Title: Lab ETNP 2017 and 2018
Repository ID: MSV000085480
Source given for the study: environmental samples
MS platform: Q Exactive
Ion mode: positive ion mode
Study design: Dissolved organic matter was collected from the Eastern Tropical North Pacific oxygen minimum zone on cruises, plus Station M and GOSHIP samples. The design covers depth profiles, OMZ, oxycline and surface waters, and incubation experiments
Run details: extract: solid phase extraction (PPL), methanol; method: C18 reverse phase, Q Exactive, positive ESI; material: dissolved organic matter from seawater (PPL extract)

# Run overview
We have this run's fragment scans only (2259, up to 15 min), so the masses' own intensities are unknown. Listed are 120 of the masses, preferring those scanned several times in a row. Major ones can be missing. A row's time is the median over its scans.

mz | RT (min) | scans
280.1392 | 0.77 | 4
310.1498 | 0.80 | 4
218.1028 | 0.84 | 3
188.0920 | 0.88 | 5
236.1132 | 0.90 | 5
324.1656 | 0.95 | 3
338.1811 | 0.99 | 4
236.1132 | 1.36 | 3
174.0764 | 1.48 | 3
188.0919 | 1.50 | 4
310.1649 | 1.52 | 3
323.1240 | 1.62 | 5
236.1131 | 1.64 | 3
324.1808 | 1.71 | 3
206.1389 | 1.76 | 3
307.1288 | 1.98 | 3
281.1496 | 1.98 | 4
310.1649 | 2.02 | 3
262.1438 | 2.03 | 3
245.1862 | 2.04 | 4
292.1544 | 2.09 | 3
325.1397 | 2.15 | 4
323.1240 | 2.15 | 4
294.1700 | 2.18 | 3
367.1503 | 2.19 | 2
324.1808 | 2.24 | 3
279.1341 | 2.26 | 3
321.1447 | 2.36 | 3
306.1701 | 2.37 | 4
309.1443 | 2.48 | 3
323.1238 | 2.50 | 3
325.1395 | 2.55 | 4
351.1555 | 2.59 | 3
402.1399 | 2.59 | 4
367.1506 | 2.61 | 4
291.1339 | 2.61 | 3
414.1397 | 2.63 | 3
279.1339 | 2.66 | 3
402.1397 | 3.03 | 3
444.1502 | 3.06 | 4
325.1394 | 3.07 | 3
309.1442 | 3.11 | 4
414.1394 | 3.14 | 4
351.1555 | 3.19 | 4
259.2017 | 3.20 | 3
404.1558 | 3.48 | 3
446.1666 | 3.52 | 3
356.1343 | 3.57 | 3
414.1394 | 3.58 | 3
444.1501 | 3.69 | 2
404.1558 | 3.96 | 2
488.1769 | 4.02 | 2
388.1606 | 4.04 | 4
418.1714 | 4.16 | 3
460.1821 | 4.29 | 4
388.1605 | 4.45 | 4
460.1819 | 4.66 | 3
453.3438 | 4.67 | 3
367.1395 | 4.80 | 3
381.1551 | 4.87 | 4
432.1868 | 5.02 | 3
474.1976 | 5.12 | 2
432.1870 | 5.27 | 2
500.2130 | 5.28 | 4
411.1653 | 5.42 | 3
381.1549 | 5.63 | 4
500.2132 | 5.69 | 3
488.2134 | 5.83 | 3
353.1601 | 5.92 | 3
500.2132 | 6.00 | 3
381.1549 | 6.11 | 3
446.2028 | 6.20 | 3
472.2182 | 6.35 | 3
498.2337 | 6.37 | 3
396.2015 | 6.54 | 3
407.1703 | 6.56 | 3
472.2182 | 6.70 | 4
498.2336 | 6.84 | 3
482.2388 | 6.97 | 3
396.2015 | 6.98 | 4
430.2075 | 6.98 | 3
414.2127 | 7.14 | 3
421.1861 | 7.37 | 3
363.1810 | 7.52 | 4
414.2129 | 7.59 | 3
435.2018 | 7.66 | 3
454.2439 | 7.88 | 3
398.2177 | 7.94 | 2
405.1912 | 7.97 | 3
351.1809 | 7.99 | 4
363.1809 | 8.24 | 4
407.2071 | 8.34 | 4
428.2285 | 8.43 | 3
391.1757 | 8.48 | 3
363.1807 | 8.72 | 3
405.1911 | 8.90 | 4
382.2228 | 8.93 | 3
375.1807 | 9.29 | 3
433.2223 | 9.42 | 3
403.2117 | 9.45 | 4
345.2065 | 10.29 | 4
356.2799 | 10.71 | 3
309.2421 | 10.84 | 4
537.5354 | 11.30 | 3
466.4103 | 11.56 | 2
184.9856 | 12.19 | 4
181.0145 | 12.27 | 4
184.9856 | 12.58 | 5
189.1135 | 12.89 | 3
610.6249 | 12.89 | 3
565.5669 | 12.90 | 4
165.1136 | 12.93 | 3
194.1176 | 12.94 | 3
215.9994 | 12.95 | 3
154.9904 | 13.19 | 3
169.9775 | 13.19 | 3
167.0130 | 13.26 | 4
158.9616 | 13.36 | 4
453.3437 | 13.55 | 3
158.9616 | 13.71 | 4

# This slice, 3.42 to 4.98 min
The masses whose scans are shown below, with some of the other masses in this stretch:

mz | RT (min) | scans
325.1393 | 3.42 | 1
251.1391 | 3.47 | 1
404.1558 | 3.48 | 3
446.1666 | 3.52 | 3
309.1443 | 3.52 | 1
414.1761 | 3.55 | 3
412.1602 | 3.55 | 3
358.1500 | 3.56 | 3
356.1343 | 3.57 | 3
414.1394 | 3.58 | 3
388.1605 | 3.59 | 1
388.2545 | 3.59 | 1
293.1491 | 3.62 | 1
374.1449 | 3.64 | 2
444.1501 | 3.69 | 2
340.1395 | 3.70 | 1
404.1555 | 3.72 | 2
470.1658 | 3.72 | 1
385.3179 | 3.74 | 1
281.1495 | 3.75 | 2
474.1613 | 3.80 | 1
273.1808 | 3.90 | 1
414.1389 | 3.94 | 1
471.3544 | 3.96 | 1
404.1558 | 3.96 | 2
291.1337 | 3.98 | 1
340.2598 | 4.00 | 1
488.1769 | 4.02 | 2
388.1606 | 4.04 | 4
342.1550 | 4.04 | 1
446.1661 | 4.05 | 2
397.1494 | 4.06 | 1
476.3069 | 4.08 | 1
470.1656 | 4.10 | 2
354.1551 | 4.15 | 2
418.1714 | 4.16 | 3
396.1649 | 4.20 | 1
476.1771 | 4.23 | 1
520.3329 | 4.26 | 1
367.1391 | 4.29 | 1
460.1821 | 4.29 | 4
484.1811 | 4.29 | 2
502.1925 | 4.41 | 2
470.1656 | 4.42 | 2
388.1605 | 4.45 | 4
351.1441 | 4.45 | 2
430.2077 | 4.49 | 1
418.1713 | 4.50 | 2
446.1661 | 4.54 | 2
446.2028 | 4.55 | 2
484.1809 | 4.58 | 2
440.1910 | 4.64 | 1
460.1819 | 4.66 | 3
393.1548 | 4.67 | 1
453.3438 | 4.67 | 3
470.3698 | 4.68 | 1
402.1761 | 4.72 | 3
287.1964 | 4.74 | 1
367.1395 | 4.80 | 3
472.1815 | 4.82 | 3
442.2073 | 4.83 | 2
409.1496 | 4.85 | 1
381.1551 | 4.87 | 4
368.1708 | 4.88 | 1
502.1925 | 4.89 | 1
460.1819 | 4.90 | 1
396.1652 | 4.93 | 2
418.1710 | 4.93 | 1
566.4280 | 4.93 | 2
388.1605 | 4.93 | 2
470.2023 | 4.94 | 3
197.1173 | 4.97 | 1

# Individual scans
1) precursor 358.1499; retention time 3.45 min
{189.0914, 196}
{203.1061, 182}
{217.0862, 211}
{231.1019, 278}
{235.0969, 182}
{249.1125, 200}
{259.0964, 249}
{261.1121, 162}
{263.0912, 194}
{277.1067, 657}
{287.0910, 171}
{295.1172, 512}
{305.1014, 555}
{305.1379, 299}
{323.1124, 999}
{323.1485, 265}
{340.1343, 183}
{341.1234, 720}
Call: C16H24NO8+; most likely C16H20O8 as [M+NH4]+. No structure assigned.
Peaks: 189.0914 C12H13O2+ loss of C4H11NO6 | 203.1061 C13H15O2+ loss of C3H9NO6 | 217.0862 C13H13O3+ | 231.1019 C14H15O3+ | 235.0969 C13H15O4+ loss of C3H9NO4 | 249.1125 C14H17O4+ loss of C2H7NO4 | 259.0964 C15H15O4+ | 261.1121 C15H17O4+ | 263.0912 C14H15O5+ | 277.1067 C15H17O5+ | 287.0910 C16H15O5+ | 295.1172 C15H19O6+ loss of CH5NO2 | 305.1014 C16H17O6+ loss of 2 H2O + NH3 | 323.1124 C16H19O7+ loss of H2O + NH3 | 341.1234 C16H21O8+ loss of NH3

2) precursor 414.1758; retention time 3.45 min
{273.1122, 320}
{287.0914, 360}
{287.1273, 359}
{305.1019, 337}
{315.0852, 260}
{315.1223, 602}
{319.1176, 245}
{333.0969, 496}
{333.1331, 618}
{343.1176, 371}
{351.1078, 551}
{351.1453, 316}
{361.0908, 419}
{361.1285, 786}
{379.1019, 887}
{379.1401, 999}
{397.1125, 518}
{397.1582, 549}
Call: C19H28NO9+; most likely C19H24O9 as [M+NH4]+. No structure assigned.
Peaks: 273.1122 C16H17O4+ | 287.0914 C16H15O5+ | 287.1273 C17H19O4+ | 305.1019 C16H17O6+ | 315.0852 C17H15O6+ | 315.1223 C18H19O5+ | 319.1176 C17H19O6+ | 333.0969 C17H17O7+ | 333.1331 C18H21O6+ | 343.1176 C19H19O6+ | 351.1078 C17H19O8+ | 351.1453 C18H23O7+ loss of CH5NO2 | 361.1285 C19H21O7+ loss of 2 H2O + NH3 | 379.1401 C19H23O8+ loss of H2O + NH3

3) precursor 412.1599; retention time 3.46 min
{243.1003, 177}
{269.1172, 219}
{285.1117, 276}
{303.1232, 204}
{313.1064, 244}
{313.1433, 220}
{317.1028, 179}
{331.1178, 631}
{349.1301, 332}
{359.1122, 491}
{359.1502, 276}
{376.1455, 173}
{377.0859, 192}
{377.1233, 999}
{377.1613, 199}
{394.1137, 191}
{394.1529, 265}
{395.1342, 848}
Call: C19H26NO9+; most likely C19H22O9 as [M+NH4]+. No structure assigned.
Peaks: 269.1172 C17H17O3+ | 285.1117 C17H17O4+ | 303.1232 C17H19O5+ loss of C2H7NO4 | 313.1064 C18H17O5+ | 317.1028 C17H17O6+ | 331.1178 C18H19O6+ | 349.1301 C18H21O7+ loss of CH5NO2 | 359.1122 C19H19O7+ loss of 2 H2O + NH3 | 377.1233 C19H21O8+ loss of H2O + NH3 | 395.1342 C19H23O9+ loss of NH3

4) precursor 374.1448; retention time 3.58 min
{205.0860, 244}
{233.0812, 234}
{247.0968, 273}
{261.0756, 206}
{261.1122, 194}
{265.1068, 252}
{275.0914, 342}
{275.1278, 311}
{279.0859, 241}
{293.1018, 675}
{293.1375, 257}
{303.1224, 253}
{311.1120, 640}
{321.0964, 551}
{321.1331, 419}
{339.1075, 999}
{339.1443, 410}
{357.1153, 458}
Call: C16H24NO9+; most likely C16H20O9 as [M+NH4]+. No structure assigned.
Peaks: 205.0860 C12H13O3+ loss of C4H11NO6 | 233.0812 C13H13O4+ | 247.0968 C14H15O4+ | 261.0756 C14H13O5+ | 261.1122 C15H17O4+ | 265.1068 C14H17O5+ loss of C2H7NO4 | 275.0914 C15H15O5+ | 279.0859 C14H15O6+ | 293.1018 C15H17O6+ | 311.1120 C15H19O7+ loss of CH5NO2 | 321.0964 C16H17O7+ loss of 2 H2O + NH3 | 339.1075 C16H19O8+ loss of H2O + NH3

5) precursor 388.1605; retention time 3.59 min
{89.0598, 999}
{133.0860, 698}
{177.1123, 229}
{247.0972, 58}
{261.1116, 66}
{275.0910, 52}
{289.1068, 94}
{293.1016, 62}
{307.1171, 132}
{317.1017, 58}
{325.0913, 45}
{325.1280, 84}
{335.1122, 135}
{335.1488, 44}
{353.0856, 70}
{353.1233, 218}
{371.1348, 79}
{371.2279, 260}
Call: C17H26NO9+; most likely C17H22O9 as [M+NH4]+. No structure assigned.
Peaks: 89.0598 C4H9O2+ | 133.0860 C6H13O3+ | 177.1123 C8H17O4+ | 247.0972 C14H15O4+ | 261.1116 C15H17O4+ | 275.0910 C15H15O5+ | 289.1068 C16H17O5+ | 293.1016 C15H17O6+ | 307.1171 C16H19O6+ | 317.1017 C17H17O6+ | 325.0913 C15H17O8+ | 325.1280 C16H21O7+ loss of CH5NO2 | 335.1122 C17H19O7+ loss of 2 H2O + NH3 | 353.1233 C17H21O8+ loss of H2O + NH3 | 371.1348 C17H23O9+ loss of NH3

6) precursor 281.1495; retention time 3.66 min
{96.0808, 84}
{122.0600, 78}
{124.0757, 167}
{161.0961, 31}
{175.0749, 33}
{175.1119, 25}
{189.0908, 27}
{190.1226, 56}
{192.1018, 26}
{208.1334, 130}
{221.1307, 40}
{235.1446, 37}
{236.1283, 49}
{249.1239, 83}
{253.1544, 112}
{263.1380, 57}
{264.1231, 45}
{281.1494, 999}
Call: Composition C14H21N2O4+; not identified further.
Peaks: 96.0808 C6H10N+ loss of C8H11NO4 | 122.0600 C7H8NO+ loss of C7H13NO3 | 124.0757 C7H10NO+ loss of C7H11NO3 | 161.0961 C11H13O+ loss of C3H8N2O3 | 175.0749 C11H11O2+ loss of C3H10N2O2 | 175.1119 C12H15O+ loss of C2H6N2O3 | 189.0908 C12H13O2+ loss of C2H8N2O2 | 190.1226 C12H16NO+ loss of C2H5NO3 | 192.1018 C11H14NO2+ loss of C3H7NO2 | 208.1334 C12H18NO2+ loss of C2H3NO2 | 235.1446 C13H19N2O2+ loss of CH2O2 | 236.1283 C13H18NO3+ loss of CH3NO | 249.1239 C13H17N2O3+ loss of CH4O | 253.1544 C13H21N2O3+ loss of CO | 263.1380 C14H19N2O3+ loss of H2O | 264.1231 C14H18NO4+ loss of NH3 | 281.1494 precursor

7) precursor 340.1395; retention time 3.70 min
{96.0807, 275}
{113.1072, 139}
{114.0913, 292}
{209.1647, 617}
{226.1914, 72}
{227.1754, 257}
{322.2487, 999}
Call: Composition C16H22NO7+; not identified further. A better scan would help confirm this. Much of the strong signal is not assigned to this ion.

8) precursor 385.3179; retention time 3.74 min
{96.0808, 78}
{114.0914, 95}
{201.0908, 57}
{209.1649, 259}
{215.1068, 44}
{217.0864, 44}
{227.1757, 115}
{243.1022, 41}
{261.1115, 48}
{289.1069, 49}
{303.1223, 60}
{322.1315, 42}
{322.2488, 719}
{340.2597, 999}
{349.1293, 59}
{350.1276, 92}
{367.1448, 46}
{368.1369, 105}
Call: Neutral losses: C2H7N to 340.2597. By mass alone: 114.0914 C6H12NO+, 96.0808 C6H10N+. Ranked ion formulas (unconfirmed): C20H41N4O3+ 0.27. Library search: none.

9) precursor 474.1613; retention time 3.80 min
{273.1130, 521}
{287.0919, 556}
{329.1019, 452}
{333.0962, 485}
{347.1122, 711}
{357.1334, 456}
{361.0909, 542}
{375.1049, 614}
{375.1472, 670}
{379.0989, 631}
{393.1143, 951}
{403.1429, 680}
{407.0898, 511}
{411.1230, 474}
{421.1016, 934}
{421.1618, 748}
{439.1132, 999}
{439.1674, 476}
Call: C20H28NO12+; most likely C20H24O12 as [M+NH4]+. No structure assigned. A better scan would help confirm this.
Peaks: 273.1130 C16H17O4+ | 329.1019 C18H17O6+ | 333.0962 C17H17O7+ | 347.1122 C18H19O7+ | 361.0909 C18H17O8+

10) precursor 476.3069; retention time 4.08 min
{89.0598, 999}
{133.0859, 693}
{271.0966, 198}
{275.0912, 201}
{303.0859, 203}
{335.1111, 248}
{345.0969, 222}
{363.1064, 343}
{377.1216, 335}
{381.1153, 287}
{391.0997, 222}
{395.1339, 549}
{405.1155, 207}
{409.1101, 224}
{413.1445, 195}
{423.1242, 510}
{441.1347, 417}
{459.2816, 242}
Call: [M+NH4]+ of C20H42O11; probably decaethylene glycol, OCCOCCOCCOCCOCCOCCOCCOCCOCCOCCO or a near isomer. Much of the strong signal is not assigned to this ion.

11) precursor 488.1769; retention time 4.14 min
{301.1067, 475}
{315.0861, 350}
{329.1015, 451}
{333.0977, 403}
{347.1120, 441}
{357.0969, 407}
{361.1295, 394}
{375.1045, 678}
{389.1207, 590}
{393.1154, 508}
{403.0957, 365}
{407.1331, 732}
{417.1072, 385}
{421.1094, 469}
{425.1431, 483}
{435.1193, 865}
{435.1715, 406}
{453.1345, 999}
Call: Composition C21H30NO12+; not identified further.
Peaks: 329.1015 C18H17O6+ | 347.1120 C18H19O7+ | 357.0969 C19H17O7+ | 361.1295 C19H21O7+ | 407.1331 C20H23O9+ | 425.1431 C20H25O10+ loss of CH5NO2 | 435.1715 C18H29NO11+•

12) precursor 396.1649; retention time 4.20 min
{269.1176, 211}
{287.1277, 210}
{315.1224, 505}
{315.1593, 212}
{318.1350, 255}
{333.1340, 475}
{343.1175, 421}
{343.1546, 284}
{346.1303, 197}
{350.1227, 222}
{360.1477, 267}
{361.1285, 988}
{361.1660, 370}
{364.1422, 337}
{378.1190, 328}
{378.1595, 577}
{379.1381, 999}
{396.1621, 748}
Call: Neutral losses: NH3 to 379.1381, H2O + NH3 to 361.1285, C2H6O to 350.1227. Formula: undetermined. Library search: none.

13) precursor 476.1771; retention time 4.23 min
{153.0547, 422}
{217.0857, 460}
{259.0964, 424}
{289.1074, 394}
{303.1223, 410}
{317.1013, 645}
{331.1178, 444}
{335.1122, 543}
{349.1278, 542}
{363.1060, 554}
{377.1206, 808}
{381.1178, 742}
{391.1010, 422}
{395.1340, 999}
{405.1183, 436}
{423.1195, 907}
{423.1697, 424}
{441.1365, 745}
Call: Ion formula probably C20H30NO12+.
Peaks: 153.0547 C8H9O3+ | 217.0857 C13H13O3+ | 259.0964 C15H15O4+ | 303.1223 C17H19O5+ | 317.1013 C17H17O6+ | 331.1178 C18H19O6+ | 335.1122 C17H19O7+ | 349.1278 C18H21O7+ | 363.1060 C18H19O8+ | 381.1178 C18H21O9+ | 391.1010 C19H19O9+ | 395.1340 C19H23O9+ | 405.1183 C20H21O9+

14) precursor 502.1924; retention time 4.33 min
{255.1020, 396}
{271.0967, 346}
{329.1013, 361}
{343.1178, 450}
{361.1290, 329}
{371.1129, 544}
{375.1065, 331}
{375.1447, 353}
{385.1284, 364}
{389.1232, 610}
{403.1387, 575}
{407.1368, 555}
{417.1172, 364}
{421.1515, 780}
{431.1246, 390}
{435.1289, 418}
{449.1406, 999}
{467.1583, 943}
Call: C22H32NO12+; most likely C22H28O12 as [M+NH4]+. No structure assigned.
Peaks: 255.1020 C16H15O3+ | 271.0967 C16H15O4+ | 343.1178 C19H19O6+ | 361.1290 C19H21O7+ | 371.1129 C20H19O7+ | 375.1065 C19H19O8+ | 375.1447 C20H23O7+ | 385.1284 C21H21O7+ | 389.1232 C20H21O8+ | 403.1387 C21H23O8+ | 417.1172 C21H21O9+ | 421.1515 C21H25O9+ | 435.1289 C21H23O10+
Chance of each structure for C22H28O12 [M+NH4]+: COC(=O)C12OCC34C(CC(C(C)=O)C(C)(CC(=O)O)C3C(O)C1O)OC(=O)C(OC(C)=O)C24: 0.24 | not listed: 0.76

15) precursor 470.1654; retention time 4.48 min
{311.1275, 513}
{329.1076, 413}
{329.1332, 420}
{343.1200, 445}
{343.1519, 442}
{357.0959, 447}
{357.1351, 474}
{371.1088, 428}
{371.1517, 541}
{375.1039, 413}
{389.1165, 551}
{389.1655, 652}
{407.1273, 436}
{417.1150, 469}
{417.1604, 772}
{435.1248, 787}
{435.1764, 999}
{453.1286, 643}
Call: Ion formula probably C21H28NO11+. A better scan would help confirm this.

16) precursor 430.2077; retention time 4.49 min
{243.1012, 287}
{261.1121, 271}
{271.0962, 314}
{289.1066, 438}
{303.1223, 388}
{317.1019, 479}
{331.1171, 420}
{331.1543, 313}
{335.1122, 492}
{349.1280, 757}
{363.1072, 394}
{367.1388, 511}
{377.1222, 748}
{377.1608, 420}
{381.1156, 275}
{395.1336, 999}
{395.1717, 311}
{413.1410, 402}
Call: C20H32NO9+; most likely C20H28O9 as [M+NH4]+. No structure assigned.
Peaks: 303.1223 C17H19O5+ | 317.1019 C17H17O6+ | 331.1171 C18H19O6+ | 331.1543 C19H23O5+ | 335.1122 C17H19O7+ | 349.1280 C18H21O7+ | 367.1388 C18H23O8+ | 377.1608 C20H25O7+ loss of 2 H2O + NH3 | 395.1717 C20H27O8+ loss of H2O + NH3

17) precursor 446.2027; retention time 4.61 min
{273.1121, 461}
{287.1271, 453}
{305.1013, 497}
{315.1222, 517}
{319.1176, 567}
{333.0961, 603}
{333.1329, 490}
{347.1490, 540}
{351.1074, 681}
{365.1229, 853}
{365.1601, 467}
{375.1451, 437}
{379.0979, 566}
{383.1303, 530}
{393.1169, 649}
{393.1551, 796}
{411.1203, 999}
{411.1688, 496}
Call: C20H32NO10+; most likely C20H28O10 as [M+NH4]+. No structure assigned.
Peaks: 287.1271 C17H19O4+ | 315.1222 C18H19O5+ | 319.1176 C17H19O6+ | 333.0961 C17H17O7+ | 333.1329 C18H21O6+ | 347.1490 C19H23O6+ | 351.1074 C17H19O8+ | 365.1229 C18H21O8+ | 365.1601 C19H25O7+ | 375.1451 C20H23O7+ | 393.1551 C20H25O8+ loss of 2 H2O + NH3

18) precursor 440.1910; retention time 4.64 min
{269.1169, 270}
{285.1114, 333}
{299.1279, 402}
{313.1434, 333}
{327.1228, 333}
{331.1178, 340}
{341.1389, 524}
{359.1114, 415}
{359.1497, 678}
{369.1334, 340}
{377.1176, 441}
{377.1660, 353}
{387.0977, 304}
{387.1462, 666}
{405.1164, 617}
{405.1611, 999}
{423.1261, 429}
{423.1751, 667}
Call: Ion formula probably C21H30NO9+. A better scan would help confirm this.

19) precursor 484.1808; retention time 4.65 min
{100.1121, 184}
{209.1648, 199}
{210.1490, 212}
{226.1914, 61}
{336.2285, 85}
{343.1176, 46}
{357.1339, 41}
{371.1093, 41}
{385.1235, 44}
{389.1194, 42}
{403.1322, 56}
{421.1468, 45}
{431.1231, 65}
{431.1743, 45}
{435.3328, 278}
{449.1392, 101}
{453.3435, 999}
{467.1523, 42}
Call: Ion formula probably C22H30NO11+. A better scan would help confirm this. Much of the strong signal is not assigned to this ion.

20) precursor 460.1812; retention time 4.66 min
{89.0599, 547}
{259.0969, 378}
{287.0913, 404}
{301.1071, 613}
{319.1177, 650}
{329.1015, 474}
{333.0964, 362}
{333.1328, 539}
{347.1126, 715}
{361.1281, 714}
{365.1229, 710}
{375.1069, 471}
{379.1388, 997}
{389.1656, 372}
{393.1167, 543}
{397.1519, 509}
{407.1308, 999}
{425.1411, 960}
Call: C20H30NO11+; most likely C20H26O11 as [M+NH4]+. No structure assigned.
Peaks: 89.0599 C4H9O2+ | 301.1071 C17H17O5+ | 319.1177 C17H19O6+ | 329.1015 C18H17O6+ | 333.0964 C17H17O7+ | 333.1328 C18H21O6+ | 347.1126 C18H19O7+ | 361.1281 C19H21O7+ | 365.1229 C18H21O8+ | 375.1069 C19H19O8+ | 379.1388 C19H23O8+ | 393.1167 C19H21O9+

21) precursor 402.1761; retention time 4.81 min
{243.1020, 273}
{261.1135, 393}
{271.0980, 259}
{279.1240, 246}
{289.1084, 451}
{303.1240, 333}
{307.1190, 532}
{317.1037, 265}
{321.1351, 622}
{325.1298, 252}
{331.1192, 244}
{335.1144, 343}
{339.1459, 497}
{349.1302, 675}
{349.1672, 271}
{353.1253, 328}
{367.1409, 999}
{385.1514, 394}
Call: C18H28NO9+; most likely C18H24O9 as [M+NH4]+. No structure assigned.
Peaks: 243.1020 C15H15O3+ | 261.1135 C15H17O4+ | 271.0980 C16H15O4+ | 279.1240 C15H19O5+ loss of C3H9NO4 | 289.1084 C16H17O5+ | 303.1240 C17H19O5+ | 307.1190 C16H19O6+ | 317.1037 C17H17O6+ | 321.1351 C17H21O6+ | 325.1298 C16H21O7+ loss of C2H7NO2 | 331.1192 C18H19O6+ | 335.1144 C17H19O7+ | 349.1302 C18H21O7+ loss of 2 H2O + NH3 | 385.1514 C18H25O9+ loss of NH3

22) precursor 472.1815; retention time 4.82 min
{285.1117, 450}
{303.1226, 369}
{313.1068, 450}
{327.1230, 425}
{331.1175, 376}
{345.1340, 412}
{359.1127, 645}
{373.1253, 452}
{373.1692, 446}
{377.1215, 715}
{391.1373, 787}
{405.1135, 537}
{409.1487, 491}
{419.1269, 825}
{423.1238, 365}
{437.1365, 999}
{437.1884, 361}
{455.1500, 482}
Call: C21H30NO11+; most likely C21H26O11 as [M+NH4]+. No structure assigned.
Peaks: 303.1226 C17H19O5+ loss of C4H11NO6 | 313.1068 C18H17O5+ | 327.1230 C19H19O5+ | 331.1175 C18H19O6+ | 345.1340 C19H21O6+ | 359.1127 C19H19O7+ | 377.1215 C19H21O8+ | 391.1373 C20H23O8+ | 409.1487 C20H25O9+ loss of CH5NO2

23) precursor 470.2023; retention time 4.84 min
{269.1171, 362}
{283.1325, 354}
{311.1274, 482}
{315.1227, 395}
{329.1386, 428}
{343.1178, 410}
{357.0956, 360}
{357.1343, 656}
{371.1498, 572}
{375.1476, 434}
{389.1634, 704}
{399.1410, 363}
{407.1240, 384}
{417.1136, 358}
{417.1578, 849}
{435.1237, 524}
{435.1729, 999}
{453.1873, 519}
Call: Composition C22H32NO10+; not identified further. A better scan would help confirm this.

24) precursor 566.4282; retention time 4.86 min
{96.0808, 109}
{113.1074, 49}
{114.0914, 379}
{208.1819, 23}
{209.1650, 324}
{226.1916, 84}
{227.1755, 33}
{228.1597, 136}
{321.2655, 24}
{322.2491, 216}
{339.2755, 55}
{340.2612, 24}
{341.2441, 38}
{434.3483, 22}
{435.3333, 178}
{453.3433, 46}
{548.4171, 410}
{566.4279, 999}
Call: Tentatively O=C1CCCCCNC(=O)CCCCCNC(=O)CCCCCNC(=O)CCCCCNC(=O)CCCCCN1 (C30H55N5O5, [M+H]+).
Peaks: 96.0808 C6H10N+ | 113.1074 C6H13N2+ | 114.0914 C6H12NO+ | 209.1650 C12H21N2O+ | 226.1916 C12H24N3O+ | 227.1755 C12H23N2O2+ | 228.1597 C12H22NO3+ | 321.2655 C18H33N4O+ | 322.2491 C18H32N3O2+ | 339.2755 C18H35N4O2+ | 341.2441 C18H33N2O4+ | 434.3483 C24H44N5O2+ loss of C6H12O3 | 435.3333 C24H43N4O3+ loss of C6H13NO2 | 453.3433 C24H45N4O4+ loss of C6H11NO | 548.4171 C30H54N5O4+ loss of H2O | 566.4279 precursor
Chance of each structure for C30H55N5O5 [M+H]+: O=C1CCCCCNC(=O)CCCCCNC(=O)CCCCCNC(=O)CCCCCNC(=O)CCCCCN1: 0.58 | not listed: 0.42

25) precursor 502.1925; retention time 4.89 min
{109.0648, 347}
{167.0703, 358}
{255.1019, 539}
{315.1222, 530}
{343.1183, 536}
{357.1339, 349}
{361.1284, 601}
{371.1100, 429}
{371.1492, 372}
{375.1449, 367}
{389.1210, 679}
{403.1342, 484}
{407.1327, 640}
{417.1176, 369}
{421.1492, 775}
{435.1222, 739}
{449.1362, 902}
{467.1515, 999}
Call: C22H32NO12+; most likely C22H28O12 as [M+NH4]+. No structure assigned.
Peaks: 109.0648 C7H9O+ | 167.0703 C9H11O3+ | 255.1019 C16H15O3+ | 343.1183 C19H19O6+ | 357.1339 C20H21O6+ | 361.1284 C19H21O7+ | 371.1492 C21H23O6+ | 375.1449 C20H23O7+ | 407.1327 C20H23O9+ | 417.1176 C21H21O9+ | 421.1492 C21H25O9+
Chance of each structure for C22H28O12 [M+NH4]+: COC(=O)C12OCC34C(CC(C(C)=O)C(C)(CC(=O)O)C3C(O)C1O)OC(=O)C(OC(C)=O)C24: 0.24 | not listed: 0.76

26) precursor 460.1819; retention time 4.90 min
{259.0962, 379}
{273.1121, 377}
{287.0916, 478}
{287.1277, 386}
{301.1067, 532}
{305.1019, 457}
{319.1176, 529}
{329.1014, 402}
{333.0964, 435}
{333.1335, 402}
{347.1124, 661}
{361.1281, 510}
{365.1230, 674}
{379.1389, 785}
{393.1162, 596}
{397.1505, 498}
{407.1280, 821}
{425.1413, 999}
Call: C20H30NO11+; most likely C20H26O11 as [M+NH4]+. No structure assigned.
Peaks: 287.1277 C17H19O4+ | 301.1067 C17H17O5+ | 319.1176 C17H19O6+ | 329.1014 C18H17O6+ | 333.0964 C17H17O7+ | 333.1335 C18H21O6+ | 347.1124 C18H19O7+ | 361.1281 C19H21O7+ | 365.1230 C18H21O8+ | 379.1389 C19H23O8+ | 393.1162 C19H21O9+ | 397.1505 C19H25O9+ loss of CH5NO2

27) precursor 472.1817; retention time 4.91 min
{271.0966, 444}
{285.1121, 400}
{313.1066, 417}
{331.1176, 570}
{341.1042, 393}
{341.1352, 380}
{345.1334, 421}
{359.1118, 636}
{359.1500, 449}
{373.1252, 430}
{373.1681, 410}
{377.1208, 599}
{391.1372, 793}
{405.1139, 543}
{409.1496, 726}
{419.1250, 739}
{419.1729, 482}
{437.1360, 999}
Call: Composition C21H30NO11+; not identified further. A better scan would help confirm this.

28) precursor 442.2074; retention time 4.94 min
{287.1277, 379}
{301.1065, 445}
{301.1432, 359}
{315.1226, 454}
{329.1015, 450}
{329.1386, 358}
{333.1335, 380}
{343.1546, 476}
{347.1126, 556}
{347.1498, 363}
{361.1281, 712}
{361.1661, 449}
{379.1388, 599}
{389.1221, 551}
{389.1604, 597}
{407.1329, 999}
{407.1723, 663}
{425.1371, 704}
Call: C21H32NO9+; most likely C21H28O9 as [M+NH4]+. No structure assigned.
Peaks: 301.1432 C18H21O4+ | 315.1226 C18H19O5+ | 329.1015 C18H17O6+ | 329.1386 C19H21O5+ | 333.1335 C18H21O6+ | 343.1546 C20H23O5+ | 347.1126 C18H19O7+ | 347.1498 C19H23O6+ | 361.1281 C19H21O7+ | 361.1661 C20H25O6+ | 379.1388 C19H23O8+ | 389.1604 C21H25O7+ loss of 2 H2O + NH3 | 407.1723 C21H27O8+ loss of H2O + NH3

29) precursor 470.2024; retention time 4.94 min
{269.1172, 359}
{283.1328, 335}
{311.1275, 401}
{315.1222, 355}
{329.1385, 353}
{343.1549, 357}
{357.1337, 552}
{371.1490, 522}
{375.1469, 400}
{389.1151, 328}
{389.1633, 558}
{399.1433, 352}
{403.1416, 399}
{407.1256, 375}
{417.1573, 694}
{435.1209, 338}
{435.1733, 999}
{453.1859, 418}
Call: Composition C22H32NO10+; not identified further. A better scan would help confirm this.

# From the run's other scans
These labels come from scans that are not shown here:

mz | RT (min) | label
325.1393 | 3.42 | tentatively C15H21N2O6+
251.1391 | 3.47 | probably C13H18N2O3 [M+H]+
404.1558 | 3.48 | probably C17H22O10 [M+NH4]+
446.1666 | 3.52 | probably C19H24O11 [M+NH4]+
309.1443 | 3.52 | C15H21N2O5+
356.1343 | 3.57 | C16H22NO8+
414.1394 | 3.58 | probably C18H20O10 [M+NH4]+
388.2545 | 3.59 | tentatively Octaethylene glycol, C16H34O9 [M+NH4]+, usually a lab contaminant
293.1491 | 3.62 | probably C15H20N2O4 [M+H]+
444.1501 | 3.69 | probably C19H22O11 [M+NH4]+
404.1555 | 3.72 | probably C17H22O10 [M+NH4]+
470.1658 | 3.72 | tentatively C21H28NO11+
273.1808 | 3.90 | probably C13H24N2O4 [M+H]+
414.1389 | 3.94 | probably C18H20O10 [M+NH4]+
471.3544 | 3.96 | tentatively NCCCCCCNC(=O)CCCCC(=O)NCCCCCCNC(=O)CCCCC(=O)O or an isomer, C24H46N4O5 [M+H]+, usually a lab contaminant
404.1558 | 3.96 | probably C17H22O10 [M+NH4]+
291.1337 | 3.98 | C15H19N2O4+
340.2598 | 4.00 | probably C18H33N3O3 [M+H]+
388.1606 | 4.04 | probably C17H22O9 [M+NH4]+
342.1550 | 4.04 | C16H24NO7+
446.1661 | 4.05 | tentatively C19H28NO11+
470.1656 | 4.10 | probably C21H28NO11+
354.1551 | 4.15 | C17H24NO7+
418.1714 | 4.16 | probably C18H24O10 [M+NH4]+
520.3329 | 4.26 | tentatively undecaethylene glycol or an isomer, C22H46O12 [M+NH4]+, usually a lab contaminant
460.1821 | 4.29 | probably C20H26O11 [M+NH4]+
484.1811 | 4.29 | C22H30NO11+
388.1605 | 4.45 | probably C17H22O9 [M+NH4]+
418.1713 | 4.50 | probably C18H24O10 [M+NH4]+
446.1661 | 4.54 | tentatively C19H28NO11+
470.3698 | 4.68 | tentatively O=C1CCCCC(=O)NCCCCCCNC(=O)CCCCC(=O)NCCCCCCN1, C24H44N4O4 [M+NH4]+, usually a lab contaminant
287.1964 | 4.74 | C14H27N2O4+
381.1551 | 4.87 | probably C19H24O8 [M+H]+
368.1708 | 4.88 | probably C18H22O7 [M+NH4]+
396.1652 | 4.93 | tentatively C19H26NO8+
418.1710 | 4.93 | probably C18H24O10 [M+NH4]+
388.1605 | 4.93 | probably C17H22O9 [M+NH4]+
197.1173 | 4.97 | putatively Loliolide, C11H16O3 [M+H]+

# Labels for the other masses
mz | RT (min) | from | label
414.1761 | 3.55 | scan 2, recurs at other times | probably C19H24O9 [M+NH4]+ (perhaps background, or a peak's tail)
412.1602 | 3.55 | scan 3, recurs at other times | probably C19H22O9 [M+NH4]+ (perhaps background, or a peak's tail)
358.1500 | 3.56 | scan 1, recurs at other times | probably C16H20O8 [M+NH4]+ (perhaps background, or a peak's tail)
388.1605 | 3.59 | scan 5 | probably C17H22O9 [M+NH4]+
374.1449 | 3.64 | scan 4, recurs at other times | probably C16H20O9 [M+NH4]+ (perhaps background, or a peak's tail)
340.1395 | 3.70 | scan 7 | probably C16H22NO7+ (the spectrum may be mixed)
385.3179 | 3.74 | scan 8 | unassigned
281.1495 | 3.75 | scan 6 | C14H21N2O4+
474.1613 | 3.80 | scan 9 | probably C20H24O12 [M+NH4]+
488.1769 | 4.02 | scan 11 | C21H30NO12+
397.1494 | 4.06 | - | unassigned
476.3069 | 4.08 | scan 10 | likely decaethylene glycol or an isomer, C20H42O11 [M+NH4]+ (the spectrum may be mixed), usually a lab contaminant
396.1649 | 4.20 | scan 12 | unassigned
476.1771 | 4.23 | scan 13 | tentatively C20H30NO12+
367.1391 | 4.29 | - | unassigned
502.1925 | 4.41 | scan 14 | probably C22H28O12 [M+NH4]+
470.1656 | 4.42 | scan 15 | tentatively C21H28NO11+
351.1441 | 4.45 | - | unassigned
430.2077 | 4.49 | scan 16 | probably C20H28O9 [M+NH4]+
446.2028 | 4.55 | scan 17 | probably C20H28O10 [M+NH4]+
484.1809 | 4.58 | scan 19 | tentatively C22H30NO11+ (the spectrum may be mixed)
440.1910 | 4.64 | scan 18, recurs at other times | tentatively C21H30NO9+ (perhaps background, or a peak's tail)
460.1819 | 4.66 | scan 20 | probably C20H26O11 [M+NH4]+
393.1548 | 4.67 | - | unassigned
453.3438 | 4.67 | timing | probably [M+H]+ of the molecule that gives 470.3698 (tentatively O=C1CCCCC(=O)NCCCCCCNC(=O)CCCCC(=O)NCCCCCCN1), usually a lab contaminant
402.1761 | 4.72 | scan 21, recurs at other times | probably C18H24O9 [M+NH4]+ (perhaps background, or a peak's tail)
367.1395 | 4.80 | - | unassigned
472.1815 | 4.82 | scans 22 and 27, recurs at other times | probably C21H26O11 [M+NH4]+ (perhaps background, or a peak's tail)
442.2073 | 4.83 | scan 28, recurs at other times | probably C21H28O9 [M+NH4]+ (perhaps background, or a peak's tail)
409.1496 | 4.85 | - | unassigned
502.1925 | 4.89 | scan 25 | probably C22H28O12 [M+NH4]+
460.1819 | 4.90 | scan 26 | probably C20H26O11 [M+NH4]+
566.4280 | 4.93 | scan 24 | tentatively O=C1CCCCCNC(=O)CCCCCNC(=O)CCCCCNC(=O)CCCCCNC(=O)CCCCCN1, C30H55N5O5 [M+H]+, usually a lab contaminant
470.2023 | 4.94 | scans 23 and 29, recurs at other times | probably C22H32NO10+ (perhaps background, or a peak's tail)

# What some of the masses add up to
- At 4.68 min, 2 masses probably come from one molecule, tentatively O=C1CCCCC(=O)NCCCCCCNC(=O)CCCCC(=O)NCCCCCCN1 (C24H44N4O4), usually a lab contaminant: 470.3698 [M+NH4]+ and 453.3438 [M+H]+.